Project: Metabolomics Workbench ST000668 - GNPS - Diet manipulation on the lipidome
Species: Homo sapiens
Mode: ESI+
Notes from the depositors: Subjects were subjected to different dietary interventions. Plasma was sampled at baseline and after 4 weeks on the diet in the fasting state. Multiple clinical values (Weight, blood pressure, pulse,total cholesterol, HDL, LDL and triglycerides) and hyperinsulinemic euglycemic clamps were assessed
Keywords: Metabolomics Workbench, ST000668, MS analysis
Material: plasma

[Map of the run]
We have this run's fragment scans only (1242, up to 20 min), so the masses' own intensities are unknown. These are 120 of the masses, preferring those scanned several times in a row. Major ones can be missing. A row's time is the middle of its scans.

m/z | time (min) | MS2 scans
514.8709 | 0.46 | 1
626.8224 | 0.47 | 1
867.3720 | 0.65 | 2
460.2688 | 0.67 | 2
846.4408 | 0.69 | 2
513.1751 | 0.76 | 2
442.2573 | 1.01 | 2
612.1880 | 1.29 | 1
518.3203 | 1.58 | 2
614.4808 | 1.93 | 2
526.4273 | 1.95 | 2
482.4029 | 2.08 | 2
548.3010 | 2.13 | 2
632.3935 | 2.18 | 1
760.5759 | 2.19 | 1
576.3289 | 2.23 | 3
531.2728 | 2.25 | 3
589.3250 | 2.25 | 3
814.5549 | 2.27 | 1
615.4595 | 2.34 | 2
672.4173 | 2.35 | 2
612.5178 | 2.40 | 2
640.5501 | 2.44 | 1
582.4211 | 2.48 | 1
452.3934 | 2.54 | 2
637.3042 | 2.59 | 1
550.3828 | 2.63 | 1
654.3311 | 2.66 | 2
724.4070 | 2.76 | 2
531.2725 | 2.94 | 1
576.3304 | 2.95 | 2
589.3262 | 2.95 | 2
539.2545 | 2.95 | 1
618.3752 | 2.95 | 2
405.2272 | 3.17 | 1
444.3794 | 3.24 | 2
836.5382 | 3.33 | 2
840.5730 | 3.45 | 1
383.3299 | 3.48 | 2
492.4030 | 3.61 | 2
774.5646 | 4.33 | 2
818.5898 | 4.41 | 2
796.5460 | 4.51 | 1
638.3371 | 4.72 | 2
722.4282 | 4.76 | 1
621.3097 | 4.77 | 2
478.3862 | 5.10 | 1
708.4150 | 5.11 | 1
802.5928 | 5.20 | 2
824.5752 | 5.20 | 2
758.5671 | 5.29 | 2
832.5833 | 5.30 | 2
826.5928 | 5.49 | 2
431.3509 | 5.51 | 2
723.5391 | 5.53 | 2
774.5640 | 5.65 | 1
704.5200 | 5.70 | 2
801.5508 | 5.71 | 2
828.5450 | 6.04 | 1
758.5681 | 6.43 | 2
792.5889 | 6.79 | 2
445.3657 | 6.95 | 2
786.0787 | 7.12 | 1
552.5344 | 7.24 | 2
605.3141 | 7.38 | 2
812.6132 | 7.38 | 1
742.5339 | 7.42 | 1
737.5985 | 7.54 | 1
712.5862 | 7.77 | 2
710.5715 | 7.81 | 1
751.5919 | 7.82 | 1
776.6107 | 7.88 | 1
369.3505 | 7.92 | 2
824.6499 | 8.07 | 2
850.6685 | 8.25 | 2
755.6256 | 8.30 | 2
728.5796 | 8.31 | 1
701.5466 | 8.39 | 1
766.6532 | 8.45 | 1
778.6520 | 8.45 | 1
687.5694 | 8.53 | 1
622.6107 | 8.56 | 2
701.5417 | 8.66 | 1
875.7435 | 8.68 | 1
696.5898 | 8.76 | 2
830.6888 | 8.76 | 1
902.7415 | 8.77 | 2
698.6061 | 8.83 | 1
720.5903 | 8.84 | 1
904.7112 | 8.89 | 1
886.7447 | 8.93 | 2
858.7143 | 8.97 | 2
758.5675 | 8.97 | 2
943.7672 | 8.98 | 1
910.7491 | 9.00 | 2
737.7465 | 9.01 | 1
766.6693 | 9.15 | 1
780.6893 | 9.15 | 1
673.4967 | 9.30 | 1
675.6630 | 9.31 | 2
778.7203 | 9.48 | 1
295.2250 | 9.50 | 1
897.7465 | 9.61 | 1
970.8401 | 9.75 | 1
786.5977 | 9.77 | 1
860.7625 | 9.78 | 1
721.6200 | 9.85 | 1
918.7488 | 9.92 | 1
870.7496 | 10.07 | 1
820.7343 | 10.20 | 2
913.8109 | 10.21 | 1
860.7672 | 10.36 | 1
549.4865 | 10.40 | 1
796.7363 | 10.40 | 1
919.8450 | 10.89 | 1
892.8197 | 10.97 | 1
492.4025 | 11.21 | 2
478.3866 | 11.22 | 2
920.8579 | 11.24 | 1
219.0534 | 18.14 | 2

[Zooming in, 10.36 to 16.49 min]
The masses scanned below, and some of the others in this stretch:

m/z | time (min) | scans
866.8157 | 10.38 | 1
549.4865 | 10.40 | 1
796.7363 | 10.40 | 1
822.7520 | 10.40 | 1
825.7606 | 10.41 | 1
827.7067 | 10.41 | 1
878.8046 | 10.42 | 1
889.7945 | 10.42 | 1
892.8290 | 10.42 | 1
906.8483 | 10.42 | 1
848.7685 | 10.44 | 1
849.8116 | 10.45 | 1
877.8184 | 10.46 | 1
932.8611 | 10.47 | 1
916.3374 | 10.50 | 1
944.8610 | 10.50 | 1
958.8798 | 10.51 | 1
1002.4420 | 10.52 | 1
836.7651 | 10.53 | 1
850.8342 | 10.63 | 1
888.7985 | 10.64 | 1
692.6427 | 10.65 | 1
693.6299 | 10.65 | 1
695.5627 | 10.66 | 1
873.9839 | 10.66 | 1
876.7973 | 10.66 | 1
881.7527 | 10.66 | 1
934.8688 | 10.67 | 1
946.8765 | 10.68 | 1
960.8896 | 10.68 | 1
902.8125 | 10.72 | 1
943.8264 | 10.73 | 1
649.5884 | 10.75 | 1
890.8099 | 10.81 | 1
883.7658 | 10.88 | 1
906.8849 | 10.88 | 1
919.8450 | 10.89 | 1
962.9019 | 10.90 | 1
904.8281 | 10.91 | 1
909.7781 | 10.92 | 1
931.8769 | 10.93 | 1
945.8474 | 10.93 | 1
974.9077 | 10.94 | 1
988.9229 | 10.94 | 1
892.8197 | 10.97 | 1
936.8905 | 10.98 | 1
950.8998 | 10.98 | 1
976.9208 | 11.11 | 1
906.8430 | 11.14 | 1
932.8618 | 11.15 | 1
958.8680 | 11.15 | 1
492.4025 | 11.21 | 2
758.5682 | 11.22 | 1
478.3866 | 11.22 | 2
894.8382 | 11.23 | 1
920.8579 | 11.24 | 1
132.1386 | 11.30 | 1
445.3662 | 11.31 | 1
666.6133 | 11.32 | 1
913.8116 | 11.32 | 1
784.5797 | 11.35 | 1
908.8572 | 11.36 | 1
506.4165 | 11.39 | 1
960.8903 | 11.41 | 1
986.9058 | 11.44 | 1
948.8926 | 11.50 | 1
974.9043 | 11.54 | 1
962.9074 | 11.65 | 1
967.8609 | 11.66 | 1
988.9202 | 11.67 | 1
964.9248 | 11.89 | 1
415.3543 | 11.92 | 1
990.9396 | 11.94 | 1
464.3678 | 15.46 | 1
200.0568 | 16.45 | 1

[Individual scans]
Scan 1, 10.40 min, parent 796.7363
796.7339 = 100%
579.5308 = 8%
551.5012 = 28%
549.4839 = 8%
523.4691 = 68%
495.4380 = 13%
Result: Lipid: TG 46:0 (C49H94O6, [M+NH4]+).
Peaks: 796.7339 = C49H98NO6+ (precursor) | 579.5308 = C37H71O4+ | 551.5012 = C35H67O4+ | 523.4691 = C33H63O4+ | 495.4380 = C31H59O4+

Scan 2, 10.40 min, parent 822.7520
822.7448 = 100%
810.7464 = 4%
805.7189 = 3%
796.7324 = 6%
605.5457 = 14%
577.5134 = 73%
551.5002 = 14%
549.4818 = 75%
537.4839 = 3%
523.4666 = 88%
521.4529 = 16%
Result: Level 3: TG 48:1 | C51H96O6 | [M+NH4]+.
Peaks: 822.7448 = C51H100NO6+ (precursor) | 796.7324 = C49H98NO6+ (C2H2 lost) | 605.5457 = C39H73O4+ | 577.5134 = C37H69O4+ | 551.5002 = C35H67O4+ | 521.4529 = C33H61O4+

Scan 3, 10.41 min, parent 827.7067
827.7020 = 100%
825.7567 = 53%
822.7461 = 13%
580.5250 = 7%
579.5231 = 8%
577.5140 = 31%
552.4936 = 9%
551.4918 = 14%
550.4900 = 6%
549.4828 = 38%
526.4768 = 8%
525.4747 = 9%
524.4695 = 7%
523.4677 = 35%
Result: Appears at about the same time as scan 2, and together they fit one molecule, C51H96O6, as [M+NH4]+ there and [M+Na]+ here. So this ion is probably C51H96NaO6+.

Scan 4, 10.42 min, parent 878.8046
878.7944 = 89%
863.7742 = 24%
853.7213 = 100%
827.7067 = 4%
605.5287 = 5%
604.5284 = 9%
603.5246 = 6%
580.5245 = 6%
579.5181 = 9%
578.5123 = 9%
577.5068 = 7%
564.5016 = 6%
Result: Best ion formula, uncertain: C55H106NO6+. The selected precursor is its M+2 isotope peak.

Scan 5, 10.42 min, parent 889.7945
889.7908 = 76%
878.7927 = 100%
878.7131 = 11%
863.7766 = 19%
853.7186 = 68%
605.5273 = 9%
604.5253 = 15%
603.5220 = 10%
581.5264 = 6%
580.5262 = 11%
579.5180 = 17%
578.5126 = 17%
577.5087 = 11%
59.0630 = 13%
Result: Ion formula C55H105N2O6+; adduct and structure open. This ion alone may not settle the call. Much of the strong signal is not assigned to this ion.

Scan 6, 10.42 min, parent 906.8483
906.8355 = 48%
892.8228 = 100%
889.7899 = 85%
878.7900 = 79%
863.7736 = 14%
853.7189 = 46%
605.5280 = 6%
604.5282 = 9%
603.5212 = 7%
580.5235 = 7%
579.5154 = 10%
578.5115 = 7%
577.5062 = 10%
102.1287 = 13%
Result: Best ion formula, uncertain: C57H112NO6+. Much of the strong signal is not assigned to this ion.

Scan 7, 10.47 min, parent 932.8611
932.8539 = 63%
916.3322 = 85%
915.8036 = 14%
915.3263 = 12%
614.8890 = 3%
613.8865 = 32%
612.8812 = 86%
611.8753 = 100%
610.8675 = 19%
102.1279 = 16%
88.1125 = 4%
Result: Ion formula C59H114NO6+; adduct and structure open. A better scan would help confirm this. Much of the strong signal is not assigned to this ion.

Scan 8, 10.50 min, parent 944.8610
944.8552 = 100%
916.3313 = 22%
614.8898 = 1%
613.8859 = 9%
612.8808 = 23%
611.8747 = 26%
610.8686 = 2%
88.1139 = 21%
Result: Ion formula C60H114NO6+; adduct and structure open. A better scan would help confirm this.

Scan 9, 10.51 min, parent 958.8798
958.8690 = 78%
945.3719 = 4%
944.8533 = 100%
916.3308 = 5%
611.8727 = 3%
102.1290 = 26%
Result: Ion formula C61H116NO6+; adduct and structure open. A better scan would help confirm this.

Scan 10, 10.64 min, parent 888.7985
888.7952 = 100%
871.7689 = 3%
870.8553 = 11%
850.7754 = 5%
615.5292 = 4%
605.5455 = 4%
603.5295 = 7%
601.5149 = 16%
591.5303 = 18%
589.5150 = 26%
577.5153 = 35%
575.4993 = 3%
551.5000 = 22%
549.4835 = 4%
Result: triacylglycerol; TG 53:3; C56H102O6; [M+NH4]+.
Peaks: 888.7952 = C56H106NO6+ (precursor) | 871.7689 = C56H103O6+ (NH3 lost) | 615.5292 = C40H71O4+ | 605.5455 = C39H73O4+ | 603.5295 = C39H71O4+ | 601.5149 = C39H69O4+ | 591.5303 = C38H71O4+ | 589.5150 = C38H69O4+ | 577.5153 = C37H69O4+ | 575.4993 = C37H67O4+ | 551.5000 = C35H67O4+ | 549.4835 = C35H65O4+

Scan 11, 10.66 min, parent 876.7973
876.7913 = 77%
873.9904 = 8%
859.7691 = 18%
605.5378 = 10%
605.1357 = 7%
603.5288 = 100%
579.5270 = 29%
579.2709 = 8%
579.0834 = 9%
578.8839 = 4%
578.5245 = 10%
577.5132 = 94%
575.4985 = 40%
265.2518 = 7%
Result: triacylglycerol; TG 52:2; C55H102O6; [M+NH4]+.
Peaks: 876.7913 = C55H106NO6+ (precursor) | 859.7691 = C55H103O6+ (NH3 lost) | 605.5378 = C38H71NO4+• | 603.5288 = C39H71O4+ | 575.4985 = C37H67O4+ | 265.2518 = C18H33O+

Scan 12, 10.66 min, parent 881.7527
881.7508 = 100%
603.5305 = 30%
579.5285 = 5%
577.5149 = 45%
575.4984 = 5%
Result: Elutes with scan 11, and together they fit one molecule, C55H102O6, as [M+NH4]+ there and [M+Na]+ here. So this ion is probably C55H102NaO6+.
Peaks: 881.7508 = C55H102NaO6+ (precursor) | 579.5285 = C35H72NaO4+

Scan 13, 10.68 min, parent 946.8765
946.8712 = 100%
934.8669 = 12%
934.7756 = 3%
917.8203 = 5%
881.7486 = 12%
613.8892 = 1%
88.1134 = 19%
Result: Best ion formula, uncertain: C60H116NO6+. A better scan would help confirm this.

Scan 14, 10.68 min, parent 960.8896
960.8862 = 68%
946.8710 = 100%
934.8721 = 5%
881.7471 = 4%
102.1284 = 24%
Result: Best ion formula, uncertain: C61H118NO6+. (p = 0.80).
Peaks: 960.8862 = C61H118NO6+ (precursor) | 946.8710 = C60H116NO6+ (CH2 lost) | 934.8721 = C59H116NO6+ (C2H2 lost)

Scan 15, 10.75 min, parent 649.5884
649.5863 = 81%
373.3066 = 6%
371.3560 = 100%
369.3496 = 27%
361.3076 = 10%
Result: Ion formula C45H77O2+; adduct and structure open. A better scan would help confirm this.

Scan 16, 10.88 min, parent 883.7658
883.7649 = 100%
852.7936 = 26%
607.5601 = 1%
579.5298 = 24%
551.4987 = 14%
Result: Ion formula C55H104NaO6+; adduct and structure open. (p = 0.96) Likely class: Glycerolipids. This ion alone may not settle the call.

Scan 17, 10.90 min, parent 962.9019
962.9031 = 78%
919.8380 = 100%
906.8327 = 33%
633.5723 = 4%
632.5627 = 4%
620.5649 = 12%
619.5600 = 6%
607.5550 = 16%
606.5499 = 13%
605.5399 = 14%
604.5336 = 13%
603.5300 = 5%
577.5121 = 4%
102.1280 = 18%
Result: Best ion formula, uncertain: C61H120NO6+.

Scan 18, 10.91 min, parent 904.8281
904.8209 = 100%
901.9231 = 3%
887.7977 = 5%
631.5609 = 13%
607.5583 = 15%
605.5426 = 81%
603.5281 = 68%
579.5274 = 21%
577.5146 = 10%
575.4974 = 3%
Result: [M+NH4]+ of TG 54:2, C57H106O6 (rule-based lipid annotation). Sum composition; the individual chains are not resolved.
Peaks: 904.8209 = C57H110NO6+ (precursor) | 887.7977 = C57H107O6+ (NH3 lost) | 631.5609 = C41H75O4+ | 577.5146 = C37H69O4+

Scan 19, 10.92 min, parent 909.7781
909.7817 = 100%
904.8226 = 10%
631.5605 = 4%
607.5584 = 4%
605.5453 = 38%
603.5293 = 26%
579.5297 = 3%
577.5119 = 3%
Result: Appears at about the same time as scan 18, and together they fit one molecule, C57H106O6, as [M+NH4]+ there and [M+Na]+ here. So this ion is probably C57H106NaO6+.
Peaks: 909.7817 = C57H106NaO6+ (precursor) | 607.5584 = C37H76NaO4+ | 577.5119 = C35H70NaO4+

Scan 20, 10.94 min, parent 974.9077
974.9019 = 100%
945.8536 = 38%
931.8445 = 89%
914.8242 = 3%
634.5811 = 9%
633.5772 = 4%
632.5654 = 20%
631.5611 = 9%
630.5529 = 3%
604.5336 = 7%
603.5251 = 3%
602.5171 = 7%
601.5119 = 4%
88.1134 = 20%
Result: Best ion formula, uncertain: C62H120NO6+.

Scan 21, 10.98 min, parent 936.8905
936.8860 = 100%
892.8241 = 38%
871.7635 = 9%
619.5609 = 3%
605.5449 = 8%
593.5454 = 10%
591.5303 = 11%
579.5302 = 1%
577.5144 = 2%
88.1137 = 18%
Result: Ion formula C59H118NO6+; adduct and structure open. (p = 0.97). Likely class: Glycerolipids.
Peaks: 936.8860 = C59H118NO6+ (precursor) | 892.8241 = C56H110NO6+ (C3H8 lost) | 593.5454 = C38H73O4+

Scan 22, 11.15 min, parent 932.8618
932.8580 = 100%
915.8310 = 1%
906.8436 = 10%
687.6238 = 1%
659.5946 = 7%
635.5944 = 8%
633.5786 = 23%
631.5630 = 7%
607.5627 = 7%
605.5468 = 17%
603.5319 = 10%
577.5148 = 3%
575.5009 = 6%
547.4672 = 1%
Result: Ion formula C59H114NO6+; adduct and structure open. (p = 0.97). Likely class: Glycerolipids.
Peaks: 932.8580 = C59H114NO6+ (precursor) | 915.8310 = C59H111O6+ (NH3 lost) | 906.8436 = C57H112NO6+ (C2H2 lost) | 659.5946 = C43H79O4+ | 635.5944 = C41H79O4+ | 633.5786 = C41H77O4+ | 631.5630 = C41H75O4+ | 607.5627 = C39H75O4+ | 605.5468 = C39H73O4+ | 603.5319 = C39H71O4+ | 577.5148 = C37H69O4+ | 575.5009 = C37H67O4+ | 547.4672 = C35H63O4+

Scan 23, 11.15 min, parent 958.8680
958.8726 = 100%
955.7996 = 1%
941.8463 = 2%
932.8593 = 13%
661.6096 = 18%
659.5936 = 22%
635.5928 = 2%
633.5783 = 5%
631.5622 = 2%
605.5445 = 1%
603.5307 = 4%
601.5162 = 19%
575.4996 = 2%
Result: Ion formula C61H116NO6+; adduct and structure open. (p = 0.99). Likely class: Glycerolipids.
Peaks: 958.8726 = C61H116NO6+ (precursor) | 941.8463 = C61H113O6+ (NH3 lost) | 932.8593 = C59H114NO6+ (C2H2 lost) | 661.6096 = C43H81O4+ | 659.5936 = C43H79O4+ | 635.5928 = C41H79O4+ | 633.5783 = C41H77O4+ | 631.5622 = C41H75O4+ | 605.5445 = C39H73O4+ | 603.5307 = C39H71O4+ | 601.5162 = C39H69O4+ | 575.4996 = C37H67O4+

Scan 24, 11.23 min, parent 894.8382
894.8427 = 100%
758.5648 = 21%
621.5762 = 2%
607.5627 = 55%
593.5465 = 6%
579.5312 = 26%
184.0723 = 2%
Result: Likely formula C56H108O6 ([M+NH4]+, ion C56H112NO6+). (p = 0.98). Likely class: Glycerolipids.
Peaks: 894.8427 = C56H112NO6+ (precursor) | 621.5762 = C40H77O4+ | 607.5627 = C39H75O4+ | 593.5465 = C38H73O4+ | 579.5312 = C37H71O4+

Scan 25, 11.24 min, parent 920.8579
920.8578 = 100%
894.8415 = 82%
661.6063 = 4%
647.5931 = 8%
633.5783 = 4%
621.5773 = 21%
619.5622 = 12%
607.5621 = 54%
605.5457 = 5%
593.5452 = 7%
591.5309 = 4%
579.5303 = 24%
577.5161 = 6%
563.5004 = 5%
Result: Ion formula C58H114NO6+; adduct and structure open. (p = 0.99). Likely class: Glycerolipids.
Peaks: 920.8578 = C58H114NO6+ (precursor) | 894.8415 = C56H112NO6+ (C2H2 lost) | 661.6063 = C43H81O4+ | 647.5931 = C42H79O4+ | 633.5783 = C41H77O4+ | 621.5773 = C40H77O4+ | 619.5622 = C40H75O4+ | 607.5621 = C39H75O4+ | 605.5457 = C39H73O4+ | 593.5452 = C38H73O4+ | 591.5309 = C38H71O4+ | 579.5303 = C37H71O4+ | 577.5161 = C37H69O4+ | 563.5004 = C36H67O4+

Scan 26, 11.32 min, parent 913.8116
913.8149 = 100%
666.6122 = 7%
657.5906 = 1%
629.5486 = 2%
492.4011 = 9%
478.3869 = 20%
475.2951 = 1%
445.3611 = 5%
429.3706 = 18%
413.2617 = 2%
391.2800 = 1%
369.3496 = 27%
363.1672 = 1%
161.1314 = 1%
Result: Best ion formula, uncertain: C57H110NaO6+.
Peaks: 913.8149 = C57H110NaO6+ (precursor) | 629.5486 = C39H74NaO4+ | 445.3611 = C27H50NaO3+ | 161.1314 = C12H17+

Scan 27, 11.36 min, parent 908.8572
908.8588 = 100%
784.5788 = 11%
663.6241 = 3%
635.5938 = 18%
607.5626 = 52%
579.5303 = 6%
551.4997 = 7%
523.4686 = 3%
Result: Lipid: TG 54:0 (C57H110O6, [M+NH4]+).
Peaks: 908.8588 = C57H114NO6+ (precursor) | 663.6241 = C43H83O4+ | 635.5938 = C41H79O4+ | 607.5626 = C39H75O4+ | 579.5303 = C37H71O4+ | 551.4997 = C35H67O4+ | 523.4686 = C33H63O4+

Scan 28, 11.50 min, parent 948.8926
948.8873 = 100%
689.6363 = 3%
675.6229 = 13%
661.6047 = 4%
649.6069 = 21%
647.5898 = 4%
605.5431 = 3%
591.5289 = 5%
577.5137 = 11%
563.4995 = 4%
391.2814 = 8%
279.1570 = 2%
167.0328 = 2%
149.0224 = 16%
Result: Lipid: TG 57:1 (C60H114O6, [M+NH4]+).
Peaks: 948.8873 = C60H118NO6+ (precursor) | 675.6229 = C44H83O4+ | 649.6069 = C42H81O4+ | 591.5289 = C38H71O4+ | 577.5137 = C37H69O4+ | 563.4995 = C36H67O4+ | 391.2814 = C24H39O4+ | 279.1570 = C16H23O4+ | 167.0328 = C8H7O4+ | 149.0224 = C8H5O3+

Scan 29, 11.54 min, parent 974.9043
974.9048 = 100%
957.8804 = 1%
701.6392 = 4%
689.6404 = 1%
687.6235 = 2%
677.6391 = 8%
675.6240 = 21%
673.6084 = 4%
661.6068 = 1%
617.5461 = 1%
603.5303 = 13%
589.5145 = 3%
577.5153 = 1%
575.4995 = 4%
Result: Lipid: TG 59:2 (C62H116O6, [M+NH4]+).
Peaks: 974.9048 = C62H120NO6+ (precursor) | 957.8804 = C62H117O6+ (NH3 lost) | 701.6392 = C46H85O4+ | 689.6404 = C45H85O4+ | 687.6235 = C45H83O4+ | 677.6391 = C44H85O4+ | 675.6240 = C44H83O4+ | 673.6084 = C44H81O4+ | 661.6068 = C43H81O4+ | 617.5461 = C40H73O4+ | 603.5303 = C39H71O4+ | 589.5145 = C38H69O4+ | 577.5153 = C37H69O4+ | 575.4995 = C37H67O4+

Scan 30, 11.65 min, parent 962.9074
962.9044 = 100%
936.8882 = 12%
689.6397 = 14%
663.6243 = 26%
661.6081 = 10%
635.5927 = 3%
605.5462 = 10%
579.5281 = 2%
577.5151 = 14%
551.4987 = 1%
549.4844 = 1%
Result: Ion formula C61H120NO6+; adduct and structure open. (p = 1.00). Likely class: Glycerolipids.
Peaks: 962.9044 = C61H120NO6+ (precursor) | 936.8882 = C59H118NO6+ (C2H2 lost) | 689.6397 = C45H85O4+ | 663.6243 = C43H83O4+ | 661.6081 = C43H81O4+ | 635.5927 = C41H79O4+ | 605.5462 = C39H73O4+ | 577.5151 = C37H69O4+ | 551.4987 = C35H67O4+

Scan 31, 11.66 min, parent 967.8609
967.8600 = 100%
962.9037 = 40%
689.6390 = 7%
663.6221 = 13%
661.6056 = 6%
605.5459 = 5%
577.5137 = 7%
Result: Ion formula C61H116NaO6+; adduct and structure open. This ion alone may not settle the call.

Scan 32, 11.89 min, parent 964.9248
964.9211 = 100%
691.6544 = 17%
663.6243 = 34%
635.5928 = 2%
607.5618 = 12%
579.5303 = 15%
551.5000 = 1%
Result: Lipid: TG 58:0 (C61H118O6, [M+NH4]+).
Peaks: 964.9211 = C61H122NO6+ (precursor) | 691.6544 = C45H87O4+ | 663.6243 = C43H83O4+ | 635.5928 = C41H79O4+ | 607.5618 = C39H75O4+ | 579.5303 = C37H71O4+ | 551.5000 = C35H67O4+

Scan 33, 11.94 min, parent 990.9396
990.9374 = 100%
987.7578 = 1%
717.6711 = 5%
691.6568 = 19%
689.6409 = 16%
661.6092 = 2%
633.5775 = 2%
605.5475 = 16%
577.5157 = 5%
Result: triacylglycerol; TG 60:1; C63H120O6; [M+NH4]+.
Peaks: 990.9374 = C63H124NO6+ (precursor) | 717.6711 = C47H89O4+ | 691.6568 = C45H87O4+ | 689.6409 = C45H85O4+ | 661.6092 = C43H81O4+ | 633.5775 = C41H77O4+ | 605.5475 = C39H73O4+ | 577.5157 = C37H69O4+

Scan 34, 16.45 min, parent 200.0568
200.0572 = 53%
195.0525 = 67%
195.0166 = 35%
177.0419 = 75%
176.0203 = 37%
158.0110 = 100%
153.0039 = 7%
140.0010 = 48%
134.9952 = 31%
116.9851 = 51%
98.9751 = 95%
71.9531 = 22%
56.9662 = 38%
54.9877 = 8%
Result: Probably not a sample metabolite as such: calcium adduct ion, CaC7H14NO3+. (p = 0.80)

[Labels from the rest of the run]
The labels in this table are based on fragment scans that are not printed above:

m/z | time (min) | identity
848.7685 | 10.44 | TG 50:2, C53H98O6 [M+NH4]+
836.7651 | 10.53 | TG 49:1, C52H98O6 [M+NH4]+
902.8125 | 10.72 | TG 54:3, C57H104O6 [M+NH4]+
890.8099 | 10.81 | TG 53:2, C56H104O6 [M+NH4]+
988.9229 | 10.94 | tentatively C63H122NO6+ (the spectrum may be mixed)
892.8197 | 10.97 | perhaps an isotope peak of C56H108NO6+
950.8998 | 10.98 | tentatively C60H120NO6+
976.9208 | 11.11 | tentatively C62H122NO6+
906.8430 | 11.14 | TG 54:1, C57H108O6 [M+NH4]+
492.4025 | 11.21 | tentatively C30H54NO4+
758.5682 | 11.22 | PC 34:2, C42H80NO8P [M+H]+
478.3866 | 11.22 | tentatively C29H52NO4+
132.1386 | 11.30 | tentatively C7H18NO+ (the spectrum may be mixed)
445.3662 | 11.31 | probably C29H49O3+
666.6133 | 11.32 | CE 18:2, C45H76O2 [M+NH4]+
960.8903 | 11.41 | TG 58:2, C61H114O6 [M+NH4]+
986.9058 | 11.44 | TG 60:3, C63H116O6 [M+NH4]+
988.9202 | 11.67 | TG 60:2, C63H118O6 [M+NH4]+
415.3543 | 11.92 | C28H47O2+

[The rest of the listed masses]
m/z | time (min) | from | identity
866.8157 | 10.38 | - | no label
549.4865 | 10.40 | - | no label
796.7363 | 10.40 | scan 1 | TG 46:0, C49H94O6 [M+NH4]+
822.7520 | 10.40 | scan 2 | TG 48:1, C51H96O6 [M+NH4]+
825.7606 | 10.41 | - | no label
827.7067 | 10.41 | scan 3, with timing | probably [M+Na]+ of the molecule that gives 822.7520 (TG 48:1)
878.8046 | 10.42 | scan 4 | perhaps an isotope peak of C55H106NO6+
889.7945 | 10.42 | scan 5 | probably C55H105N2O6+ (the spectrum may be mixed)
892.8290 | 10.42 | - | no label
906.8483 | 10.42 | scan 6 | tentatively C57H112NO6+ (the spectrum may be mixed)
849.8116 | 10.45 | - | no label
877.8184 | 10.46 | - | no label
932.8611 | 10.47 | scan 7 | probably C59H114NO6+ (the spectrum may be mixed)
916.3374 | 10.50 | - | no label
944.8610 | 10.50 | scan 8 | probably C60H114NO6+
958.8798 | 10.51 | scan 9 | probably C61H116NO6+
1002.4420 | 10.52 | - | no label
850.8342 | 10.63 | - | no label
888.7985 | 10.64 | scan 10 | TG 53:3, C56H102O6 [M+NH4]+
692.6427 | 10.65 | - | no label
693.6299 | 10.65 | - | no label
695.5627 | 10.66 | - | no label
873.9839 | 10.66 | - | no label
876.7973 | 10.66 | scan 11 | TG 52:2, C55H102O6 [M+NH4]+
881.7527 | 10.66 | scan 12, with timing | probably [M+Na]+ of the molecule that gives 876.7973 (TG 52:2)
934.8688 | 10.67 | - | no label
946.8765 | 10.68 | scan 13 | tentatively C60H116NO6+
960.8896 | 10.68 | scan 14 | tentatively C61H118NO6+
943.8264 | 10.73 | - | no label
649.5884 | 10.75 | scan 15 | probably C45H77O2+
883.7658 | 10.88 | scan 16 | probably C55H104NaO6+
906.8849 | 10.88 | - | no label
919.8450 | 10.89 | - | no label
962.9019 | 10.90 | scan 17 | tentatively C61H120NO6+
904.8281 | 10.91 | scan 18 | TG 54:2, C57H106O6 [M+NH4]+
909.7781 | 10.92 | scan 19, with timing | probably [M+Na]+ of the molecule that gives 904.8281 (TG 54:2)
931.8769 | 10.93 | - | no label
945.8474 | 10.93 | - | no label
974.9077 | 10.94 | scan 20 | tentatively C62H120NO6+
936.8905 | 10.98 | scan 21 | C59H118NO6+
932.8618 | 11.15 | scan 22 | C59H114NO6+
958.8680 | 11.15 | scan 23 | C61H116NO6+
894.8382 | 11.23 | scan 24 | probably C56H108O6 [M+NH4]+
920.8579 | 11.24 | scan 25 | C58H114NO6+
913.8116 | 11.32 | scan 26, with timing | probably [M+Na]+ of the molecule that gives 908.8572 (TG 54:0)
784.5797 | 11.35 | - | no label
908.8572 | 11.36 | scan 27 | TG 54:0, C57H110O6 [M+NH4]+
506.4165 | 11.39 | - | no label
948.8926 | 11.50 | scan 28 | TG 57:1, C60H114O6 [M+NH4]+
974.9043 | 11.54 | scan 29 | TG 59:2, C62H116O6 [M+NH4]+
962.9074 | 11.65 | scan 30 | C61H120NO6+
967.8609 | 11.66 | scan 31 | probably C61H116NaO6+
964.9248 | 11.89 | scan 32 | TG 58:0, C61H118O6 [M+NH4]+
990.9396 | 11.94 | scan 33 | TG 60:1, C63H120O6 [M+NH4]+
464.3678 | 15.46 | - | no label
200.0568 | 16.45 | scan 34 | probably a calcium adduct ion

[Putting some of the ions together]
- At 10.40 min, 2 masses probably come from one molecule, TG 48:1 (C51H96O6): 822.7520 [M+NH4]+ and 827.7067 [M+Na]+.
- At 10.66 min, 2 masses probably come from one molecule, TG 52:2 (C55H102O6): 876.7973 [M+NH4]+ and 881.7527 [M+Na]+.
- At 10.91 min, 2 masses probably come from one molecule, TG 54:2 (C57H106O6): 904.8281 [M+NH4]+ and 909.7781 [M+Na]+.
- At 11.36 min, 2 masses probably come from one molecule, TG 54:0 (C57H110O6): 908.8572 [M+NH4]+ and 913.8116 [M+Na]+.